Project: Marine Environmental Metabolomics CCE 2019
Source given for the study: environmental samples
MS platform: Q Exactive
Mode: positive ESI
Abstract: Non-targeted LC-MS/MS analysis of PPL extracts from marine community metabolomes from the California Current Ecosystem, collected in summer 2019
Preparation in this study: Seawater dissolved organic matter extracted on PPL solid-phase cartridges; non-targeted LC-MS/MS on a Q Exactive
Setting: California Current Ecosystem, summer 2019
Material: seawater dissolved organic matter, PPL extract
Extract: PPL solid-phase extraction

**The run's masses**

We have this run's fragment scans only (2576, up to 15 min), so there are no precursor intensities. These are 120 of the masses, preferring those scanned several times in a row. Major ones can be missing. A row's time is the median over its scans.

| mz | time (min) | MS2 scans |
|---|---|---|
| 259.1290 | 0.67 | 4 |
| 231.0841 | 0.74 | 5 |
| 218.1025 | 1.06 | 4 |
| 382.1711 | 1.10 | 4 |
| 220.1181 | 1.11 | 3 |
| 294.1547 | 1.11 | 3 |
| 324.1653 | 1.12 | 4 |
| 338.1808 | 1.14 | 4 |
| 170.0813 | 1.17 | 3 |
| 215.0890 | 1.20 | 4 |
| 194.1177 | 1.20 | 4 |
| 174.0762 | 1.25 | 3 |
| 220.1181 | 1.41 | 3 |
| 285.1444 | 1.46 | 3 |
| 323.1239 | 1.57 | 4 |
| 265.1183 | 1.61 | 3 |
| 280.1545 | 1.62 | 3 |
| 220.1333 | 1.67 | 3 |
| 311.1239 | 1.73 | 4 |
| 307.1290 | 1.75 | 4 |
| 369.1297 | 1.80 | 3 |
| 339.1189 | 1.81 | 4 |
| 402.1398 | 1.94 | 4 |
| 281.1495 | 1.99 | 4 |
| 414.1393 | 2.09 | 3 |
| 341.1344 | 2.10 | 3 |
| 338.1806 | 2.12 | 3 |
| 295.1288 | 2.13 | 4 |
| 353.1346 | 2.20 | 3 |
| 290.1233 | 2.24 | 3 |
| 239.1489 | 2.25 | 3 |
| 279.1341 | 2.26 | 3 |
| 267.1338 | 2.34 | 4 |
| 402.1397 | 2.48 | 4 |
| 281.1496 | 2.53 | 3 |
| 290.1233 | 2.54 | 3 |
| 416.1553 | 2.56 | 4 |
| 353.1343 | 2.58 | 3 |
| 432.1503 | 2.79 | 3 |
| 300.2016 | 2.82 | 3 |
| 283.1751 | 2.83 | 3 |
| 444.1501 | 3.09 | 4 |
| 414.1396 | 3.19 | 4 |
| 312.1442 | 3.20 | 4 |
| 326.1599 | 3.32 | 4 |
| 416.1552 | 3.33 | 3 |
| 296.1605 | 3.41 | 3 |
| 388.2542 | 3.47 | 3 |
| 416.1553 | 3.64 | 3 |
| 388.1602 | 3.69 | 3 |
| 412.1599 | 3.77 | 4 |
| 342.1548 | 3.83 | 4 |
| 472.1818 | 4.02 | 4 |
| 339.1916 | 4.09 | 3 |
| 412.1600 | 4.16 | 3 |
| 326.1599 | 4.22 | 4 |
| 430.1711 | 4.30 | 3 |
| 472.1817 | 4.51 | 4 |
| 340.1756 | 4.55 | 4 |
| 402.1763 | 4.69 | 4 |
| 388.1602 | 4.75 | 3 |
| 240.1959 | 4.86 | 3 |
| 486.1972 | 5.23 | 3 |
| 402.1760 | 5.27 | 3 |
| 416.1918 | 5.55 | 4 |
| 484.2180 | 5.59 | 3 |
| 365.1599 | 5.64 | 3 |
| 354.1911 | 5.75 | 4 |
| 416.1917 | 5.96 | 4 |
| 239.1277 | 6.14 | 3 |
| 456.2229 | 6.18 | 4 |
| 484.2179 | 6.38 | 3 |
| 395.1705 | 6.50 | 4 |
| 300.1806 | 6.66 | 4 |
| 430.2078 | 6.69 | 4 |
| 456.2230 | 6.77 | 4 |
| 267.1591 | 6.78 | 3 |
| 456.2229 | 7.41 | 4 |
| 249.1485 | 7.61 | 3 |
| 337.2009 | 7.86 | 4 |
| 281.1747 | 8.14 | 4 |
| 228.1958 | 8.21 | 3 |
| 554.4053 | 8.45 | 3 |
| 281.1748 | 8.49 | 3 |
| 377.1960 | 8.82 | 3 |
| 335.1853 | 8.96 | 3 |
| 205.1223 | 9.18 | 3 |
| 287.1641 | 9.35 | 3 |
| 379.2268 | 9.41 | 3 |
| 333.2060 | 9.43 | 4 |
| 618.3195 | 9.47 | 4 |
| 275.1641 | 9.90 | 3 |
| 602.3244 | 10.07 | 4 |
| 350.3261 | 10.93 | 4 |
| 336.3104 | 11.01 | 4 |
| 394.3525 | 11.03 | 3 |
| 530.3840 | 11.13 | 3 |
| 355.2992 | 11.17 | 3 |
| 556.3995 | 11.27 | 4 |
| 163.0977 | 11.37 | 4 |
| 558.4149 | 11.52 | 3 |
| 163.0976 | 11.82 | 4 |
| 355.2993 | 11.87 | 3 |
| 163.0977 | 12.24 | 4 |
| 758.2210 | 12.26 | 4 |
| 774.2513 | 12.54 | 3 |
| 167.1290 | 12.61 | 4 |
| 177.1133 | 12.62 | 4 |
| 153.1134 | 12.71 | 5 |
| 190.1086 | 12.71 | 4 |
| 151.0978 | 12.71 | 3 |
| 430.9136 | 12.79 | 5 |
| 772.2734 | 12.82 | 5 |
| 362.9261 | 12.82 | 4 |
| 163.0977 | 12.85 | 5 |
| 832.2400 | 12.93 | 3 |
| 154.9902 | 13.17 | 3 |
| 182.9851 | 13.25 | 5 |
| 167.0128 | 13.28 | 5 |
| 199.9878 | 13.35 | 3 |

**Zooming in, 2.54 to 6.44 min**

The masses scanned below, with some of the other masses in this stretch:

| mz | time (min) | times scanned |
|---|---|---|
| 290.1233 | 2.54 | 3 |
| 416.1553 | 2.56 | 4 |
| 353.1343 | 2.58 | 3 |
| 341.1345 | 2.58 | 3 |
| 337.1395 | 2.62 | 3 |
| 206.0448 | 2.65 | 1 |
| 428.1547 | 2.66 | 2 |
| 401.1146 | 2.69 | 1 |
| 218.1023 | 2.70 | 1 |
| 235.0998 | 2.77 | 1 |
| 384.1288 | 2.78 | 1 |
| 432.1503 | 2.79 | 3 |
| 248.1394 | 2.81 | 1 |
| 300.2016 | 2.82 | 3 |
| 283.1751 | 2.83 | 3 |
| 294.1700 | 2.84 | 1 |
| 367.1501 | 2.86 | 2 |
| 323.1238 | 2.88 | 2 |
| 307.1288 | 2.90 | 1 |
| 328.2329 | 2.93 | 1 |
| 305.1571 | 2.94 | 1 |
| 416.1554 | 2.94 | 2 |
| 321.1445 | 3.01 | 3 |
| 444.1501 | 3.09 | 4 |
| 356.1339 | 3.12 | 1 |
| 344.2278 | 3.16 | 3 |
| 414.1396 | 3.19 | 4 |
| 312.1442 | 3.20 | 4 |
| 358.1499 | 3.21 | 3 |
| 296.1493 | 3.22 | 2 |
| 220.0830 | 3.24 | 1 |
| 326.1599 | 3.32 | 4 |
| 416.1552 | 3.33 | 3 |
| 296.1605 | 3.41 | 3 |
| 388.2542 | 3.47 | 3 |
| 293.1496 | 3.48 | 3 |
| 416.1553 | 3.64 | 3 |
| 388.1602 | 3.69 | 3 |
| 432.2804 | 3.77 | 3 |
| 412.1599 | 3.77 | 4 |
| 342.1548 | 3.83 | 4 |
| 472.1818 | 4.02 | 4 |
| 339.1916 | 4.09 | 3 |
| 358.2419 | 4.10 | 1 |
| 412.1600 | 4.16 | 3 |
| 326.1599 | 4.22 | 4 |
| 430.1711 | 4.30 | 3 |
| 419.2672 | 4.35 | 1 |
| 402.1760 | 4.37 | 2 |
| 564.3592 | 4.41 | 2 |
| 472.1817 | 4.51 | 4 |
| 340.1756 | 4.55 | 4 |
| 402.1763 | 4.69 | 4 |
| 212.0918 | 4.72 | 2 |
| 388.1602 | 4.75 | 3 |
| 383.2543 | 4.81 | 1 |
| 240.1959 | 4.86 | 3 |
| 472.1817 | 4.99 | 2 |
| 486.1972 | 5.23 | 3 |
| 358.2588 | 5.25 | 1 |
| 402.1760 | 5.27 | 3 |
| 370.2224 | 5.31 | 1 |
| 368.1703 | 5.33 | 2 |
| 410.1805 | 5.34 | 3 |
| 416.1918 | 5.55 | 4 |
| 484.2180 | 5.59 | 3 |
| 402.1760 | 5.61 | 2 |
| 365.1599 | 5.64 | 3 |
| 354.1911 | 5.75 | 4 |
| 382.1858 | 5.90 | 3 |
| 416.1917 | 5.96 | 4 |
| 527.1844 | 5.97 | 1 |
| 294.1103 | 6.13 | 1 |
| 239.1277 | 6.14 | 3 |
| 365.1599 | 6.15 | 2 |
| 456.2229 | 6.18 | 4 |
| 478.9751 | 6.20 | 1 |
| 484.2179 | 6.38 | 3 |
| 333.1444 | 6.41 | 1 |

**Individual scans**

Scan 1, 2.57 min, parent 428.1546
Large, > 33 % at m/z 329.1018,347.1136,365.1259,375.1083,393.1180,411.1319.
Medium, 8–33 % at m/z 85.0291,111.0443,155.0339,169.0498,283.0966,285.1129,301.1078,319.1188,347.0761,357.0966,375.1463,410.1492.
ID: C19H26NO10+; most likely C19H22O10 as [M+NH4]+. No structure assigned. Confidence 0.85.
Peak assignments:
393.1180 = C19H21O9+ (H2O + NH3 lost)
375.1083 = C19H19O8+ (2 H2O + NH3 lost)
347.1136 = C18H19O7+
347.0761 = C17H15O8+
329.1018 = C18H17O6+
319.1188 = C17H19O6+
301.1078 = C17H17O5+
285.1129 = C17H17O4+
283.0966 = C17H15O4+
169.0498 = C8H9O4+
155.0339 = C7H7O4+
111.0443 = C6H7O2+
85.0291 = C4H5O2+

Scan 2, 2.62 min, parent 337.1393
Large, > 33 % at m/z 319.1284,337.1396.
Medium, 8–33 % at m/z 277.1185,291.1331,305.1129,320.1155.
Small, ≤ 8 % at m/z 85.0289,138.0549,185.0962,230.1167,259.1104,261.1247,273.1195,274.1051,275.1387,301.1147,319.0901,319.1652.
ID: Best ion formula, uncertain: C16H21N2O6+.

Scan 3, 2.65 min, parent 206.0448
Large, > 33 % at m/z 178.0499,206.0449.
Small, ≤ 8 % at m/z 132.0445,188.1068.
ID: [M+H]+ of C10H7NO4; best candidate, uncertain: xanthurenic acid, O=C(O)c1cc(O)c2cccc(O)c2n1. Confidence 0.58. Class: Quinolines and derivatives.
Possible structures for C10H7NO4 [M+H]+ (probability):
xanthurenic acid, O=C(O)c1cc(O)c2cccc(O)c2n1: 58%
6-hydroxykynurenic acid, O=C(O)c1cc(=O)c2cc(O)ccc2[nH]1: 5%
something else: 37%
Peak assignments:
206.0449 = C10H8NO4+ precursor
178.0499 = C9H8NO3+ (CO lost)
132.0445 = C8H6NO+ (C2H2O3 lost)

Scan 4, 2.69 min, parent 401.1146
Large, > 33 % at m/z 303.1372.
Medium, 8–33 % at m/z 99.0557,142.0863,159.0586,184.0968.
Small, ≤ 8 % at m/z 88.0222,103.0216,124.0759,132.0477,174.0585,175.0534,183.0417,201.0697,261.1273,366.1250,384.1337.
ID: [M+H]+ of C13H25N2O8PS; best candidate, uncertain: S-acetylphosphopantotheine, CC(=O)SCCNC(=O)CCNC(=O)C(O)C(C)(C)COP(=O)(O)O. Confidence 0.59. Class: Carboxylic acids and derivatives. This scan alone may not settle the call.
Possible structures for C13H25N2O8PS [M+H]+ (probability):
S-acetylphosphopantotheine, CC(=O)SCCNC(=O)CCNC(=O)C(O)C(C)(C)COP(=O)(O)O: 59%
something else: 41%
Peak assignments:
303.1372 = C13H23N2O4S+ (H3PO4 lost)
261.1273 = C11H21N2O3S+
201.0697 = C8H13N2O2S+
184.0968 = C9H14NO3+
159.0586 = C6H11N2OS+
142.0863 = C7H12NO2+
132.0477 = C5H10NOS+
124.0759 = C7H10NO+
103.0216 = C4H7OS+
99.0557 = C4H7N2O+
88.0222 = C3H6NS+

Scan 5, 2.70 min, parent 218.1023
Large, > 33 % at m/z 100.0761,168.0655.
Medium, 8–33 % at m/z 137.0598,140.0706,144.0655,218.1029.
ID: C9H16NO5+; most likely C9H15NO5 as [M+H]+. No structure assigned. Confidence 0.86.
Peak assignments:
218.1029 = C9H16NO5+ precursor
168.0655 = C8H10NO3+
144.0655 = C6H10NO3+ (C3H6O2 lost)
140.0706 = C7H10NO2+ (C2H6O3 lost)
137.0598 = C8H9O2+
100.0761 = C5H10NO+

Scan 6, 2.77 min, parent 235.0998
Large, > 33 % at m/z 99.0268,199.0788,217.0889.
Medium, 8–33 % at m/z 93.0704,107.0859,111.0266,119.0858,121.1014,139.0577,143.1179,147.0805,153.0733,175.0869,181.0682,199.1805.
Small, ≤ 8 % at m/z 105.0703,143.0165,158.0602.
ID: Mass differences fit H2O to 217.0889, 2 H2O to 199.0788, 3 H2O to 181.0682. Fragments with one fitting formula: 121.1014 C9H13+, 119.0858 C9H11+, 107.0859 C8H11+, 105.0703 C8H9+, 93.0704 C7H9+. No confident formula. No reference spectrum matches.

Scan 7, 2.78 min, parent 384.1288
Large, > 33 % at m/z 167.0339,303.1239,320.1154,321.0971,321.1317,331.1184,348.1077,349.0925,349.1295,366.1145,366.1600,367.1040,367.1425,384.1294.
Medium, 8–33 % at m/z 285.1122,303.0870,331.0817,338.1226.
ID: Best ion formula, uncertain: C17H22NO9+. Confidence 0.85.
Peak assignments:
384.1294 = C17H22NO9+ precursor
367.1040 = C17H19O9+ (NH3 lost)
349.0925 = C17H17O8+ (H2O + NH3 lost)
348.1077 = C17H18NO7+ (2 H2O lost)
331.0817 = C17H15O7+ (2 H2O + NH3 lost)
321.0971 = C16H17O7+ (CH5NO2 lost)
303.0870 = C16H15O6+
167.0339 = C8H7O4+

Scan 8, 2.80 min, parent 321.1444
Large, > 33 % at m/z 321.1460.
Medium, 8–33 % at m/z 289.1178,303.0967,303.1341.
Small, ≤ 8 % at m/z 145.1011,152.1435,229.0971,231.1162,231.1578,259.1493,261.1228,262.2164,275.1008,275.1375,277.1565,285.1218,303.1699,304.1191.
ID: Ion formula C16H21N2O5+; adduct and structure open. This scan alone may not settle the call.

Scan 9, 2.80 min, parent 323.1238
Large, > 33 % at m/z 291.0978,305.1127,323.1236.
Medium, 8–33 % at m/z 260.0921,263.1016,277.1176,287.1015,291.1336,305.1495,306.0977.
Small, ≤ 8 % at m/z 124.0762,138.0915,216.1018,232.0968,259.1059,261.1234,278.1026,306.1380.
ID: Ion formula C15H19N2O6+; adduct and structure open. Confidence 0.99.
Peak assignments:
323.1236 = C15H19N2O6+ precursor
306.0977 = C15H16NO6+ (NH3 lost)
291.0978 = C14H15N2O5+ (CH4O lost)
278.1026 = C14H16NO5+ (CH3NO lost)
261.1234 = C14H17N2O3+ (CH2O3 lost)
260.0921 = C14H14NO4+ (CH5NO2 lost)
259.1059 = C11H17NO6+•
232.0968 = C13H14NO3+ (C2H5NO3 lost)
216.1018 = C13H14NO2+
138.0915 = C8H12NO+
124.0762 = C7H10NO+

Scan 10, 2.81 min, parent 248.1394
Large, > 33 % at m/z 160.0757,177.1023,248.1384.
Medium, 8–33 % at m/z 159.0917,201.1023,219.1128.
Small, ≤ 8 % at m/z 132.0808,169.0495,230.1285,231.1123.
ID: [M+H]+ of C13H17N3O2; best candidate, uncertain: 3-amino-N-[2-(5-hydroxy-1H-indol-3-yl)ethyl]propanamide, NCCC(=O)NCCc1c[nH]c2ccc(O)cc12. Confidence 0.69. Class: Indoles and derivatives.
Possible structures for C13H17N3O2 [M+H]+ (probability):
3-amino-N-[2-(5-hydroxy-1H-indol-3-yl)ethyl]propanamide, NCCC(=O)NCCc1c[nH]c2ccc(O)cc12: 69%
something else: 31%
Peak assignments:
248.1384 = C13H18N3O2+ precursor
219.1128 = C12H15N2O2+ (CH3N lost)
201.1023 = C12H13N2O+ (CH5NO lost)
177.1023 = C10H13N2O+ (C3H5NO lost)
160.0757 = C10H10NO+ (C3H8N2O lost)
159.0917 = C10H11N2+ (C3H7NO2 lost)
132.0808 = C9H10N+

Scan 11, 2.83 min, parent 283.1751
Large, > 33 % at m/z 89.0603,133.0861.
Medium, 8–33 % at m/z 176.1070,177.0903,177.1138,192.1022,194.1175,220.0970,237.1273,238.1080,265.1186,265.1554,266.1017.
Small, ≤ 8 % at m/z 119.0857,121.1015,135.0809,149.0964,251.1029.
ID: Fragments with one fitting formula: 89.0603 C4H9O2+. Possible markers: 89.0603 (polyethylene glycol unit). Tentative formulas, best first: C12H27O7+, score 0.16. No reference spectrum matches.

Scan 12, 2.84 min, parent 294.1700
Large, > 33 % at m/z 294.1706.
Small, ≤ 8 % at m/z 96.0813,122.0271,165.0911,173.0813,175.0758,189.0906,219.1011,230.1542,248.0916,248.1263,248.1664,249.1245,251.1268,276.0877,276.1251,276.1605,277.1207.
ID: Ion formula C16H24NO4+; adduct and structure open.

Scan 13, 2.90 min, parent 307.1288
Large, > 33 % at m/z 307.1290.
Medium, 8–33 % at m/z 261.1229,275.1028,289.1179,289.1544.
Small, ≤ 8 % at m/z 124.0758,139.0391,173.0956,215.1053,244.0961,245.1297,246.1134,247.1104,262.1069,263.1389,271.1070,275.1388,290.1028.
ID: Best ion formula, uncertain: C15H19N2O5+.

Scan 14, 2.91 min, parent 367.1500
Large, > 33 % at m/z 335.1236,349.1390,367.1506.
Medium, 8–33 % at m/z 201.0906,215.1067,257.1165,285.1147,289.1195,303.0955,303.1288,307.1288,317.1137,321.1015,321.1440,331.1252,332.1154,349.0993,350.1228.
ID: C17H23N2O7+; most likely C17H22N2O7 as [M+H]+. No structure assigned. This scan alone may not settle the call. Confidence 0.74.
Peak assignments:
367.1506 = C17H23N2O7+ precursor
335.1236 = C16H19N2O6+ (CH4O lost)
317.1137 = C16H17N2O5+
307.1288 = C15H19N2O5+ (C2H4O2 lost)
289.1195 = C15H17N2O4+ (C2H6O3 lost)
215.1067 = C14H15O2+

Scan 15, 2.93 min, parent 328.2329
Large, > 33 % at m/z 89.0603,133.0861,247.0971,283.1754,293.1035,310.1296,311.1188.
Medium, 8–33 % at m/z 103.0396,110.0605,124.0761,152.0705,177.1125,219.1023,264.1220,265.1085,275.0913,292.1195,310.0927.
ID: Ion formula C14H34NO7+; adduct and structure open. Much of the strong signal is not assigned to this ion.

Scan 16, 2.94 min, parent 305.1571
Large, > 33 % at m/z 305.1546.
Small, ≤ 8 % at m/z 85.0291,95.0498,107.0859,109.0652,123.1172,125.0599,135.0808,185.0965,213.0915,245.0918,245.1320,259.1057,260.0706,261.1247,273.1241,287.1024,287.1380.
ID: Fragments with one fitting formula: 135.0808 C9H11O+, 125.0599 C7H9O2+, 123.1172 C9H15+, 109.0652 C7H9O+, 107.0859 C8H11+, 95.0498 C6H7O+, 85.0291 C4H5O2+. No confident formula. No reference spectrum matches.

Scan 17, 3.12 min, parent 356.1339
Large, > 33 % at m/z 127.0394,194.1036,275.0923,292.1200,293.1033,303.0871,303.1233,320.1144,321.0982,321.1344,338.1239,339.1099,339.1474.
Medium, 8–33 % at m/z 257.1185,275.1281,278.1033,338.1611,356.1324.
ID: Ion formula C16H22NO8+; adduct and structure open. Confidence 0.98.
Peak assignments:
356.1324 = C16H22NO8+ precursor
338.1239 = C16H20NO7+ (H2O lost)
321.0982 = C16H17O7+ (H2O + NH3 lost)
320.1144 = C16H18NO6+ (2 H2O lost)
303.0871 = C16H15O6+ (2 H2O + NH3 lost)
293.1033 = C15H17O6+ (CH5NO2 lost)
292.1200 = C15H18NO5+ (CH2O2 + H2O lost)
278.1033 = C14H16NO5+ (C2H6O3 lost)
275.0923 = C15H15O5+
194.1036 = C7H16NO5+
127.0394 = C6H7O3+

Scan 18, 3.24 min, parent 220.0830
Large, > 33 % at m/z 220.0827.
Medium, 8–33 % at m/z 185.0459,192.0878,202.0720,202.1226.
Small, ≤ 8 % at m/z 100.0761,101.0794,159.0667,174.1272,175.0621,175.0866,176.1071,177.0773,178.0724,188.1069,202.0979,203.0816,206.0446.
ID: Ion formula C9H10N5O2+; adduct and structure open.

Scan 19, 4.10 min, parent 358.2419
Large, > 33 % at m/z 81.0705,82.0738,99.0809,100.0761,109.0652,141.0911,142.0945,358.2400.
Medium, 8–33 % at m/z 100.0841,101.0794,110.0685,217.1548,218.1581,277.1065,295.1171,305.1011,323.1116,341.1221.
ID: Fragments with one fitting formula: 141.0911 C8H13O2+, 109.0652 C7H9O+, 100.0761 C5H10NO+, 99.0809 C6H11O+, 81.0705 C6H9+. No confident formula. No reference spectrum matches.

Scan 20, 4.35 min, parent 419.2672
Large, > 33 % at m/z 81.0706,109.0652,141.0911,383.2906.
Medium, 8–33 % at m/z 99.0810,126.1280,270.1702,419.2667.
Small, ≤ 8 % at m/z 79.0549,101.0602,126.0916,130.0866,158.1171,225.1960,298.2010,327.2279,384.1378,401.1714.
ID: Mass differences fit HCl to 383.2906. Fragments with one fitting formula: 141.0911 C8H13O2+, 126.1280 C8H16N+, 109.0652 C7H9O+, 101.0602 C5H9O2+, 99.0810 C6H11O+, 81.0706 C6H9+. No confident formula. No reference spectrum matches.

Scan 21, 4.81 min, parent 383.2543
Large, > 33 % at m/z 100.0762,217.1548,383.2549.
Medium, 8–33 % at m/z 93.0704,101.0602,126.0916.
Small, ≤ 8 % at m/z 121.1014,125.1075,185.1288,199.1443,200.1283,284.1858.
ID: Tentative formulas, best first: C20H35N2O5+, score 0.67. The first would be C20H34N2O5 as [M+H]+. Under C20H35N2O5+: assigned product ions: 217.1548 C10H21N2O3+, 200.1283 C10H18NO3+, 185.1288 C9H17N2O2+, 126.0916 C7H12NO+, 125.1075 C7H13N2+, 121.1014 C9H13+, 101.0602 C5H9O2+, 100.0762 C5H10NO+, 93.0704 C7H9+. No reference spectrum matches.

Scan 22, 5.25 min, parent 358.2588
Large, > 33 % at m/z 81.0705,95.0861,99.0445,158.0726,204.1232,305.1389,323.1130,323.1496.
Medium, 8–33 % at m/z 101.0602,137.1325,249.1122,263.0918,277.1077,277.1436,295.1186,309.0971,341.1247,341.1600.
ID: Best ion formula, uncertain: C19H36NO5+. Much of the strong signal is not assigned to this ion.

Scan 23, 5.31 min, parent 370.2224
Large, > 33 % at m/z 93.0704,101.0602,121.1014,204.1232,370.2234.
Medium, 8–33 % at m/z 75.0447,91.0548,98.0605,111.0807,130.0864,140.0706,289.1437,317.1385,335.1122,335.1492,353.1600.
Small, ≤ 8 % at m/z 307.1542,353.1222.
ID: Best ion formula, uncertain: C19H32NO6+. This spectrum alone may not be enough to confirm it. Confidence 0.68.
Peak assignments:
370.2234 = C19H32NO6+ precursor
307.1542 = C17H23O5+
289.1437 = C17H21O4+
204.1232 = C9H18NO4+
121.1014 = C9H13+
111.0807 = C7H11O+
101.0602 = C5H9O2+
93.0704 = C7H9+
91.0548 = C7H7+
75.0447 = C3H7O2+

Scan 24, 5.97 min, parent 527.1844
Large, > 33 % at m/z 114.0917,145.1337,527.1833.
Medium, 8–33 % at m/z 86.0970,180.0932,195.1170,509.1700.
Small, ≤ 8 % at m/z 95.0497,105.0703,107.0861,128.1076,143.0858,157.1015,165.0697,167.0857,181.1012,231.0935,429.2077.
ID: Tentative formulas, best first: C27H31N2O7S+, score 0.71. Under C27H31N2O7S+: fragments: 157.1015 C12H13+, 145.1337 C7H17N2O+, 143.0858 C11H11+, 128.1076 C7H14NO+, 114.0917 C6H12NO+, 105.0703 C8H9+, 95.0497 C6H7O+, 86.0970 C5H12N+. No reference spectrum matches.

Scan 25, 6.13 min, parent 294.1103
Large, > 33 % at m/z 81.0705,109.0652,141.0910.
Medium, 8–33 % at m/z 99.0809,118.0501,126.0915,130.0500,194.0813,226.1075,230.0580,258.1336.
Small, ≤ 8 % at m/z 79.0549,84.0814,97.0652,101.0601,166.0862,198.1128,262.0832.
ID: Best ion formula, uncertain: C13H21KNO4+. This ion alone may not settle the call. Confidence 0.60.
Peak assignments:
230.0580 = C11H13KNO2+
226.1075 = C11H16NO4+ (C2H5K lost)
198.1128 = C10H16NO3+ (C3H5KO lost)
194.0813 = C10H12NO3+
166.0862 = C9H12NO2+
141.0910 = C8H13O2+
130.0500 = C5H8NO3+
126.0915 = C7H12NO+
118.0501 = C4H8NO3+
109.0652 = C7H9O+
101.0601 = C5H9O2+
99.0809 = C6H11O+
97.0652 = C6H9O+
84.0814 = C5H10N+
81.0705 = C6H9+
79.0549 = C6H7+

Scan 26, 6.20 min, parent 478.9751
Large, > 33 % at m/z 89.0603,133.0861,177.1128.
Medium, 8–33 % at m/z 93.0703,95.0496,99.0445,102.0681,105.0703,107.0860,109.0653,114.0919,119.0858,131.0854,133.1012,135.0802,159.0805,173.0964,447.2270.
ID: Fragments with one fitting formula: 131.0854 C10H11+, 119.0858 C9H11+, 114.0919 C6H12NO+, 109.0653 C7H9O+, 107.0860 C8H11+, 105.0703 C8H9+, 99.0445 C5H7O2+, 95.0496 C6H7O+, 93.0703 C7H9+, 89.0603 C4H9O2+. Possible markers: 89.0603 (polyethylene glycol unit). No confident formula. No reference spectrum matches.

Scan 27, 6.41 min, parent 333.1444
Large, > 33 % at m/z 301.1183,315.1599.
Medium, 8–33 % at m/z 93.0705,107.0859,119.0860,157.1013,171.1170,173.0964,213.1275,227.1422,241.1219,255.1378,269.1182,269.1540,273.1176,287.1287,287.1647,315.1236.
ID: C17H21N2O5+; most likely C17H20N2O5 as [M+H]+. No structure assigned. This scan alone may not settle the call. Confidence 0.79.
Peak assignments:
301.1183 = C16H17N2O4+ (CH4O lost)
213.1275 = C15H17O+
173.0964 = C12H13O+
171.1170 = C13H15+
157.1013 = C12H13+
119.0860 = C9H11+
107.0859 = C8H11+
93.0705 = C7H9+

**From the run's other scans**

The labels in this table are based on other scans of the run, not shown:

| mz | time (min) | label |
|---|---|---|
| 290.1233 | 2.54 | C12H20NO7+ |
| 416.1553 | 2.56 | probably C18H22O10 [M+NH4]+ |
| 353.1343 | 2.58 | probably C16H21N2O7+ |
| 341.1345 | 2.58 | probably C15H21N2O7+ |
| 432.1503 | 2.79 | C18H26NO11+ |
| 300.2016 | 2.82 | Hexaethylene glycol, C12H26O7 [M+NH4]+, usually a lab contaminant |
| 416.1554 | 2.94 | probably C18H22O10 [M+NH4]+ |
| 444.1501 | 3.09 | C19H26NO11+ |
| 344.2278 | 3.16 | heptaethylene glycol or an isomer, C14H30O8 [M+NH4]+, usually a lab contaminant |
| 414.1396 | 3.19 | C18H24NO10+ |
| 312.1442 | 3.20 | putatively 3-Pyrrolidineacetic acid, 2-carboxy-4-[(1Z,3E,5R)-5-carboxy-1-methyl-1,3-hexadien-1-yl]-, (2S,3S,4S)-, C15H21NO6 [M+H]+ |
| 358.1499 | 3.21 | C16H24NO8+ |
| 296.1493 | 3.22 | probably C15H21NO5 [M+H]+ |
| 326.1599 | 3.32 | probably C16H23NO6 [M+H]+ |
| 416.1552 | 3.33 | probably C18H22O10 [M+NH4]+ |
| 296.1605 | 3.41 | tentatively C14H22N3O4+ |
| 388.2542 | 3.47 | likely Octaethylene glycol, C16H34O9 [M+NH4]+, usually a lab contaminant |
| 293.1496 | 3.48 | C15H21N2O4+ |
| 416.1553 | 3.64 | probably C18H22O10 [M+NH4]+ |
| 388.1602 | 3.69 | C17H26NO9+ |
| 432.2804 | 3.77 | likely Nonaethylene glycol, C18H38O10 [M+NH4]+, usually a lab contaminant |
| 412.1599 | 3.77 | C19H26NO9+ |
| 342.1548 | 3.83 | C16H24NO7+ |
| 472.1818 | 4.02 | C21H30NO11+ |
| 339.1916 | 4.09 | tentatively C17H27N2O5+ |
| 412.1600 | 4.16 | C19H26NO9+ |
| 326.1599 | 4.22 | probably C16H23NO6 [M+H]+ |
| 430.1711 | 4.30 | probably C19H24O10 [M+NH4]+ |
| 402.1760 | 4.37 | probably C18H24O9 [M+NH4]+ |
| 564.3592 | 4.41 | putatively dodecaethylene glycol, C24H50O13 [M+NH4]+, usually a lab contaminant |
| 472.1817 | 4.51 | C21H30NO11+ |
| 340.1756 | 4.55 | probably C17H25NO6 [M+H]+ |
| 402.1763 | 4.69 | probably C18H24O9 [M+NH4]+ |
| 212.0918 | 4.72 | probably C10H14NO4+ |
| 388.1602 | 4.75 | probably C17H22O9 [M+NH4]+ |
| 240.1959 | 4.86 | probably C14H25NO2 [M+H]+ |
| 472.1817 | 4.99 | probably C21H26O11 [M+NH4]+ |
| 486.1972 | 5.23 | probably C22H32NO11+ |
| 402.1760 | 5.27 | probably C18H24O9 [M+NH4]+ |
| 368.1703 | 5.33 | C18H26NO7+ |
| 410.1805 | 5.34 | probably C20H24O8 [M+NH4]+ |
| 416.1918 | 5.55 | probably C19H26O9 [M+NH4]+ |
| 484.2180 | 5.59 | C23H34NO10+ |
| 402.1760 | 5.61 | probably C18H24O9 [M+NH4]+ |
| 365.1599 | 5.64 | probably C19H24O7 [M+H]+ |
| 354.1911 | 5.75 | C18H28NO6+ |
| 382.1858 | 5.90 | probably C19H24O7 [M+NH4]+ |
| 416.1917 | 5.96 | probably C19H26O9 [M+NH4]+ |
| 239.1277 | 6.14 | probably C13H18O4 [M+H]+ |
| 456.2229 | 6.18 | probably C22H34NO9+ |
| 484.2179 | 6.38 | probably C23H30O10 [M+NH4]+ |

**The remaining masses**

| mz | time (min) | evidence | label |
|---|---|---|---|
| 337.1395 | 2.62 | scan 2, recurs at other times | tentatively C16H21N2O6+ (perhaps background, or a peak's tail) |
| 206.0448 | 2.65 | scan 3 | tentatively xanthurenic acid, C10H7NO4 [M+H]+ |
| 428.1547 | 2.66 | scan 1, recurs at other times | probably C19H22O10 [M+NH4]+ (perhaps background, or a peak's tail) |
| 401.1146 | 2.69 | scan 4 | tentatively S-acetylphosphopantotheine, C13H25N2O8PS [M+H]+ |
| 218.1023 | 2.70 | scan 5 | probably C9H15NO5 [M+H]+ |
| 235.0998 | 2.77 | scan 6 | unknown |
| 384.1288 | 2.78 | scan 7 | tentatively C17H22NO9+ |
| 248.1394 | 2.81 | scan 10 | tentatively 3-amino-N-[2-(5-hydroxy-1H-indol-3-yl)ethyl]propanamide, C13H17N3O2 [M+H]+ |
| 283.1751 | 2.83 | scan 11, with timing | probably [M+H]+ of the molecule that gives 300.2016 (Hexaethylene glycol), usually a lab contaminant |
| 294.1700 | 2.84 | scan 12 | probably C16H24NO4+ |
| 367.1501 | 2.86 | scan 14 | probably C17H22N2O7 [M+H]+ |
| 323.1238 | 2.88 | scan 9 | C15H19N2O6+ |
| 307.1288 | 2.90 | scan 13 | tentatively C15H19N2O5+ |
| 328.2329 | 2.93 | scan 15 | probably C14H34NO7+ (the spectrum may be mixed) |
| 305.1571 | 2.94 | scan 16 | unknown |
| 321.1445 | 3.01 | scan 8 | probably C16H21N2O5+ |
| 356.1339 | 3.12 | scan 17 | C16H22NO8+ |
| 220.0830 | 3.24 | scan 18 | probably C9H10N5O2+ |
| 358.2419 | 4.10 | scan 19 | unknown |
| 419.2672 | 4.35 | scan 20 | unknown |
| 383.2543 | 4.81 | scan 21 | unknown |
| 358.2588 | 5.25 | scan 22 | tentatively C19H36NO5+ (the spectrum may be mixed) |
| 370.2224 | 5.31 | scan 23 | tentatively C19H32NO6+ |
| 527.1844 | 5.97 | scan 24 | unknown |
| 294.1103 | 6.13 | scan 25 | tentatively C13H21KNO4+ |
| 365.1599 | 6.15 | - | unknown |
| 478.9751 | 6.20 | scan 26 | unknown |
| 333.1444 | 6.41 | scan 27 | probably C17H20N2O5 [M+H]+ |

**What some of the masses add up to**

- At 2.82 min, 2 masses probably come from one molecule, Hexaethylene glycol (C12H26O7), usually a lab contaminant: 300.2016 [M+NH4]+ and 283.1751 [M+H]+.